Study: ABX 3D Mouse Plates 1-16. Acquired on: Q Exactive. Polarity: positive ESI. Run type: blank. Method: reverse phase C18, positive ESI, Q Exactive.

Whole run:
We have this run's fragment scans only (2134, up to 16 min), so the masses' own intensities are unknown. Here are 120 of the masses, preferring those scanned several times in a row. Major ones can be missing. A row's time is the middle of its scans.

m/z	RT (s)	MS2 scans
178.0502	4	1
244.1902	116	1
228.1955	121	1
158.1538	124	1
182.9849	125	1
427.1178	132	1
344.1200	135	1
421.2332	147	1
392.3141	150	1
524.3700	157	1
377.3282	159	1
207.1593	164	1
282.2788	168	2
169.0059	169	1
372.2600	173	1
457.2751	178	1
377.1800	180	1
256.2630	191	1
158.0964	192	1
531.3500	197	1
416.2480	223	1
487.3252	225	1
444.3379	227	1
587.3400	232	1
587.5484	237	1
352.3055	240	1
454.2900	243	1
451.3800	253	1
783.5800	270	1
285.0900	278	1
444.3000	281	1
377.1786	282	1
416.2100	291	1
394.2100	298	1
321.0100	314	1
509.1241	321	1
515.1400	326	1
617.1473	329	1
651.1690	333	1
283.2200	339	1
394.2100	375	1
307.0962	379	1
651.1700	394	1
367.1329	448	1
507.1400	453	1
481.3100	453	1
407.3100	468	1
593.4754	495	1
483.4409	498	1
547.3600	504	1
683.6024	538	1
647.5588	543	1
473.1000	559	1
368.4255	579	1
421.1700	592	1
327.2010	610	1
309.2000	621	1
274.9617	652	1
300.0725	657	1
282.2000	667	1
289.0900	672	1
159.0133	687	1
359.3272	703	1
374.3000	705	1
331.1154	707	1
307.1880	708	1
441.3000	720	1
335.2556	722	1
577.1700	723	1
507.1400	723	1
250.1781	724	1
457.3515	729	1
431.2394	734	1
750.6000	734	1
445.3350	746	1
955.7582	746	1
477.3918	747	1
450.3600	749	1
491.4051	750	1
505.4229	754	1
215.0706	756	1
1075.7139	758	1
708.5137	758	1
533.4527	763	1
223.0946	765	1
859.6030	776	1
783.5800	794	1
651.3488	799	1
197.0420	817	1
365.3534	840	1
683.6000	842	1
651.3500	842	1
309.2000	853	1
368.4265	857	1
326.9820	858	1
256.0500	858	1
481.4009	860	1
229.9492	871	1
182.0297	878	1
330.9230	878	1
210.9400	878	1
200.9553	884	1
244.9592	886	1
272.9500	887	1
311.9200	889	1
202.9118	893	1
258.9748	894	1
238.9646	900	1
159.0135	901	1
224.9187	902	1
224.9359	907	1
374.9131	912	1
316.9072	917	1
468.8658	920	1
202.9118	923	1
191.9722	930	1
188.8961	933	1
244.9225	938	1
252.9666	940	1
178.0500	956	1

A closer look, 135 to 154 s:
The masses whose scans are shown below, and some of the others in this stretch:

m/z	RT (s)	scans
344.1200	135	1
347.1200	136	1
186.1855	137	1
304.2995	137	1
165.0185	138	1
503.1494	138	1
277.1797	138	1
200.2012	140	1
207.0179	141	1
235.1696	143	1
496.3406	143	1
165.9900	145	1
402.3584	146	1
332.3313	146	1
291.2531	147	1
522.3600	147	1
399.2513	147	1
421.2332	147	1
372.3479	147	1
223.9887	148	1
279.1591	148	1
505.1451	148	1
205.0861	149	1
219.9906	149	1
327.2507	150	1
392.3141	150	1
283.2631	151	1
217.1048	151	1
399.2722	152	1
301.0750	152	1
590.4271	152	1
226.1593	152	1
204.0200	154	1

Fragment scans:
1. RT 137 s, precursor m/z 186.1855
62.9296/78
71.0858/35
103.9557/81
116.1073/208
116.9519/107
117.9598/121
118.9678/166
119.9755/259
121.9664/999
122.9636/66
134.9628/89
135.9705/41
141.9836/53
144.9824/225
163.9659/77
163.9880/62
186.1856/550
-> Likely formula C11H23NO ([M+H]+, ion C11H24NO+). Some main peaks are unassigned, so the spectrum may be mixed.

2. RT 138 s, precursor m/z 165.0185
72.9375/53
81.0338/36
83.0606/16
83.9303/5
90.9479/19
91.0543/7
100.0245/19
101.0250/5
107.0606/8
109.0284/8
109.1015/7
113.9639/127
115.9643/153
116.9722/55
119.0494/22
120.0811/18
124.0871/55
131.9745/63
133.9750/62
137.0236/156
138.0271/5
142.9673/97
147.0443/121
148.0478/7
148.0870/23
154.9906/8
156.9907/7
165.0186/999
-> Mass differences fit CO to 137.0236.

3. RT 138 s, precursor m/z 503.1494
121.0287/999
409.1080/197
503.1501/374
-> Likely formula C32H22O6 ([M+H]+, ion C32H23O6+). Class: Benzene and substituted derivatives.
Peak assignments: 409.1080 C26H17O5+ (C6H6O lost); 503.1501 precursor

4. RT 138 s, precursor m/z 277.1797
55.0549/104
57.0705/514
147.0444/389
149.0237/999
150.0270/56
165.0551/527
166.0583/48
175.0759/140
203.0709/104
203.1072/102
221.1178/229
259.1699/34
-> The ion is C17H25O3+.
Peak assignments: 55.0549 C4H7+; 57.0705 C4H9+; 147.0444 C9H7O2+; 149.0237 C8H5O3+; 165.0551 C9H9O3+; 175.0759 C11H11O2+; 203.1072 C13H15O2+ (C4H10O lost); 221.1178 C13H17O3+ (C4H8 lost)

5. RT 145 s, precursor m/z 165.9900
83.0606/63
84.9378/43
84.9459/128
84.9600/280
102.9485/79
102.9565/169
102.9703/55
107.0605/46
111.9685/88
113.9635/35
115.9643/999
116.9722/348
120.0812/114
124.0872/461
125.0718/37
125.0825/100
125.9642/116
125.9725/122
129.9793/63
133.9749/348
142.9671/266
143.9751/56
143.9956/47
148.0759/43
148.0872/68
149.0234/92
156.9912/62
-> Reads as inorganic or metal-containing ion.

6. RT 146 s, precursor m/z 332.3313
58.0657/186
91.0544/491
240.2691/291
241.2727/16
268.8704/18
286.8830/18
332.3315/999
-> Likely Benzyl-dimethyl-tetradecylammonium, CCCCCCCCCCCCCC[N+](C)(C)Cc1ccccc1 or a close isomer (C23H42N, [M]+).
Peak assignments: 58.0657 C3H8N+; 91.0544 C7H7+; 240.2691 C16H34N+ (C7H8 lost); 332.3315 precursor

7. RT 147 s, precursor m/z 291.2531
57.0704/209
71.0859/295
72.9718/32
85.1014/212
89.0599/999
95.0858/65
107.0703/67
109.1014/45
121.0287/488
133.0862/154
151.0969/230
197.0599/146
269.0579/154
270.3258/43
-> [M+H]+ of C16H34O4; a weak lead is 2-[2-(2-decoxyethoxy)ethoxy]ethanol, CCCCCCCCCCOCCOCCOCCO or something close to it.
Structure candidates for C16H34O4 [M+H]+, most likely first: 2-[2-(2-decoxyethoxy)ethoxy]ethanol, CCCCCCCCCCOCCOCCOCCO (0.32); 2-[2-(2-decan-2-yloxyethoxy)ethoxy]ethanol, CCCCCCCCC(C)OCCOCCOCCO (0.04); none of these (0.64)
Peak assignments: 57.0704 C4H9+; 71.0859 C5H11+; 85.1014 C6H13+; 95.0858 C7H11+; 107.0703 C4H11O3+; 109.1014 C8H13+; 151.0969 C6H15O4+

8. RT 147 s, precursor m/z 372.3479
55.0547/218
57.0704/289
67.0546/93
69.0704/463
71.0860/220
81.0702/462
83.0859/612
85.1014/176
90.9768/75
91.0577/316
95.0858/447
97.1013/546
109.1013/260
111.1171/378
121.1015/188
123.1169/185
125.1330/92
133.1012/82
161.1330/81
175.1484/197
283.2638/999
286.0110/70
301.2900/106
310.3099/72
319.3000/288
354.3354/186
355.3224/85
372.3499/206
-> The ion is C22H46NO3+.
Peak assignments: 55.0547 C4H7+; 57.0704 C4H9+; 67.0546 C5H7+; 69.0704 C5H9+; 71.0860 C5H11+; 81.0702 C6H9+; 83.0859 C6H11+; 85.1014 C6H13+; 95.0858 C7H11+; 97.1013 C7H13+; 109.1013 C8H13+; 111.1171 C8H15+; 121.1015 C9H13+; 123.1169 C9H15+; 125.1330 C9H17+; 133.1012 C10H13+; 161.1330 C12H17+; 175.1484 C13H19+; 283.2638 C18H35O2+ (C4H11NO lost); 301.2900 C22H37+; 310.3099 C20H40NO+ (C2H6O2 lost); 319.3000 C22H39O+ (2 H2O + NH3 lost); 354.3354 C22H44NO2+ (H2O lost); 355.3224 C22H43O3+ (NH3 lost); 372.3499 precursor

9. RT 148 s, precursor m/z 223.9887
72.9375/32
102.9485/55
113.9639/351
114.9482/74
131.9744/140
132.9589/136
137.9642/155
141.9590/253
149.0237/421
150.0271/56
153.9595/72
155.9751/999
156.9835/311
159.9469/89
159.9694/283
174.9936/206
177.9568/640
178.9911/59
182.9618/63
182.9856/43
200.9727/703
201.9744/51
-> Reads as inorganic or metal-containing ion.

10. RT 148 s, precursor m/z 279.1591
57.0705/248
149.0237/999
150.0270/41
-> Likely formula C16H22O4 ([M+H]+, ion C16H23O4+). Class: Benzene and substituted derivatives.
Peak assignments: 57.0705 C4H9+; 149.0237 C8H5O3+

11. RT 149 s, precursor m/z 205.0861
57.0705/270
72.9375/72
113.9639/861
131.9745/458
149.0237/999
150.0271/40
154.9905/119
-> Likely Monobutyl phthalate, CCCCOC(=O)c1ccccc1C(=O)O (C12H14O4, [M+H-H2O]+). Some main peaks are unassigned, so the spectrum may be mixed.

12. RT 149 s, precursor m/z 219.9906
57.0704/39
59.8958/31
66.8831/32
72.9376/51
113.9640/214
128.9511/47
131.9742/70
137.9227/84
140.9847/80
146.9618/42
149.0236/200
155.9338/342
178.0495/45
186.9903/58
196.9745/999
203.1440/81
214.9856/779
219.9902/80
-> Reads as inorganic or metal-containing ion.

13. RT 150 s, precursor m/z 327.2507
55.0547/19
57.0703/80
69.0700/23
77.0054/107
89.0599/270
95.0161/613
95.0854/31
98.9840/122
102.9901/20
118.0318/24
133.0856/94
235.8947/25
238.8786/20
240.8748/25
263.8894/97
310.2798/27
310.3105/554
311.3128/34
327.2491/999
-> Fragments with one fitting formula: 95.0854 C7H11+, 89.0599 C4H9O2+, 57.0703 C4H9+. Commonly read as 89.0599 (polyethylene glycol unit), though other structures fit.

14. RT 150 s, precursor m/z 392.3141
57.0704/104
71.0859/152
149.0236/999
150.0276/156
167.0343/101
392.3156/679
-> Fragments with one fitting formula: 71.0859 C5H11+, 57.0704 C4H9+.

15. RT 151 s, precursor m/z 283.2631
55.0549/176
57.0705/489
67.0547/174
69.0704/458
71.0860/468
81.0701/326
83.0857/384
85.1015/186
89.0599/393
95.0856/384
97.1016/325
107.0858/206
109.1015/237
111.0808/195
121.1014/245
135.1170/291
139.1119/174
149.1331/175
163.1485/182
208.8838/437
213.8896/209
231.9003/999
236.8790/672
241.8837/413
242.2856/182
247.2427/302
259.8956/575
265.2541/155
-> Tentative composition C18H35O2+.
Peak assignments: 55.0549 C4H7+; 57.0705 C4H9+; 67.0547 C5H7+; 69.0704 C5H9+; 71.0860 C5H11+; 81.0701 C6H9+; 83.0857 C6H11+; 85.1015 C6H13+; 95.0856 C7H11+; 97.1016 C7H13+; 107.0858 C8H11+; 109.1015 C8H13+; 111.0808 C7H11O+; 121.1014 C9H13+; 135.1170 C10H15+; 139.1119 C9H15O+; 149.1331 C11H17+; 247.2427 C18H31+ (2 H2O lost); 265.2541 C18H33O+ (H2O lost)

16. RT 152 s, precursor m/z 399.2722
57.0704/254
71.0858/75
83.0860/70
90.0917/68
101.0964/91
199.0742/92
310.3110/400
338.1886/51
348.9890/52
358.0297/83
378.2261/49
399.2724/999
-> Fragments with one fitting formula: 90.0917 C4H12NO+, 83.0860 C6H11+, 71.0858 C5H11+, 57.0704 C4H9+.

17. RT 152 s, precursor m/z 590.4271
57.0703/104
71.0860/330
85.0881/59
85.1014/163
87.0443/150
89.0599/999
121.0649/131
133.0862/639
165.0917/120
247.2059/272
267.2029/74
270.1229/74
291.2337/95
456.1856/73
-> [M+NH4]+ of C31H56O9; a weak lead is CCCCCCCCCc1ccc(OCCOCCOCCOCCOCCOCCOCCOCCO)cc1 or something close to it. Class: Phenol ethers.
Structure candidates for C31H56O9 [M+NH4]+, most likely first: CCCCCCCCCc1ccc(OCCOCCOCCOCCOCCOCCOCCOCCO)cc1 (0.41); CCCCCCC(C)(C)c1ccc(OCCOCCOCCOCCOCCOCCOCCOCCO)cc1 (0.07); CCC(C)CCC(CC)c1ccc(OCCOCCOCCOCCOCCOCCOCCOCCO)cc1 (0.03); none of these (0.49)
Peak assignments: 57.0703 C4H9+; 71.0860 C5H11+; 85.1014 C6H13+; 87.0443 C4H7O2+; 121.0649 C8H9O+; 165.0917 C10H13O2+; 247.2059 C17H27O+; 291.2337 C19H31O2+

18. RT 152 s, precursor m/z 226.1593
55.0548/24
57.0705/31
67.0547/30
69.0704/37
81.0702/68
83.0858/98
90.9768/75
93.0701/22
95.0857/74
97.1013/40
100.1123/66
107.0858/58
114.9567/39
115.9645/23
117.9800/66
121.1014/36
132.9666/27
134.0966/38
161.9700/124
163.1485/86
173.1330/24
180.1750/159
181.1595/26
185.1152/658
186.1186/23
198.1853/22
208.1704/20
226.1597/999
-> Fragments with one fitting formula: 134.0966 C9H12N+, 121.1014 C9H13+, 107.0858 C8H11+, 95.0857 C7H11+, 81.0702 C6H9+, 69.0704 C5H9+.

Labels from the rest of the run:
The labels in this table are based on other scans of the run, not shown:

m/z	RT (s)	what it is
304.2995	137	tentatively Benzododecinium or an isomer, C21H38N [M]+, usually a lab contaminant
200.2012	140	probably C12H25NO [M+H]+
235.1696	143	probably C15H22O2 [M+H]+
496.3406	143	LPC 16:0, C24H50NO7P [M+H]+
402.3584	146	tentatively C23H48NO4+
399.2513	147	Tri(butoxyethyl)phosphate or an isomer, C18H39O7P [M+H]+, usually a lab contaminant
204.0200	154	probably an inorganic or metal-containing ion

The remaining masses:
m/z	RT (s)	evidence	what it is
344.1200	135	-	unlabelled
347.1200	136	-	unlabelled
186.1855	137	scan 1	probably C11H23NO [M+H]+ (the spectrum may be mixed)
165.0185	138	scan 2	unlabelled
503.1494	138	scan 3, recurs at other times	probably C32H22O6 [M+H]+ (perhaps background, or a peak's tail)
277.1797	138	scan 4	C17H25O3+
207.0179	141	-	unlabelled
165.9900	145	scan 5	probably an inorganic or metal-containing ion
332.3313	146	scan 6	likely Benzyl-dimethyl-tetradecylammonium or an isomer, C23H42N [M]+, usually a lab contaminant
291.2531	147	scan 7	tentatively 2-[2-(2-decoxyethoxy)ethoxy]ethanol or an isomer, C16H34O4 [M+H]+, usually a lab contaminant
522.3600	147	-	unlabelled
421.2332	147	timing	probably [M+Na]+ of the molecule that gives 399.2513 (Tri(butoxyethyl)phosphate or an isomer), usually a lab contaminant
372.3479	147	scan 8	C22H46NO3+
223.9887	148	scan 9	probably an inorganic or metal-containing ion
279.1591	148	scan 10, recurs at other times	probably C16H22O4 [M+H]+ (perhaps background, or a peak's tail)
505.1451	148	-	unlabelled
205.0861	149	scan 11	likely Monobutyl phthalate, C12H14O4 [M+H-H2O]+ (the spectrum may be mixed), usually a lab contaminant
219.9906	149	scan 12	probably an inorganic or metal-containing ion
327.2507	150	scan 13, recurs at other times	unlabelled (perhaps background, or a peak's tail)
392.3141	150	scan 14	unlabelled
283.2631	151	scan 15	tentatively C18H35O2+
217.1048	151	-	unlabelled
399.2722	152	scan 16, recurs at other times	unlabelled (perhaps background, or a peak's tail)
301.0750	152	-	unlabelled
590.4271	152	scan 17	tentatively CCCCCCCCCc1ccc(OCCOCCOCCOCCOCCOCCOCCOCCO)cc1 or an isomer, C31H56O9 [M+NH4]+, usually a lab contaminant
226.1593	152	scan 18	unlabelled

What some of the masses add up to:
- At 147 s, 2 masses probably come from one molecule, Tri(butoxyethyl)phosphate or an isomer (C18H39O7P), usually a lab contaminant: 399.2513 [M+H]+ and 421.2332 [M+Na]+.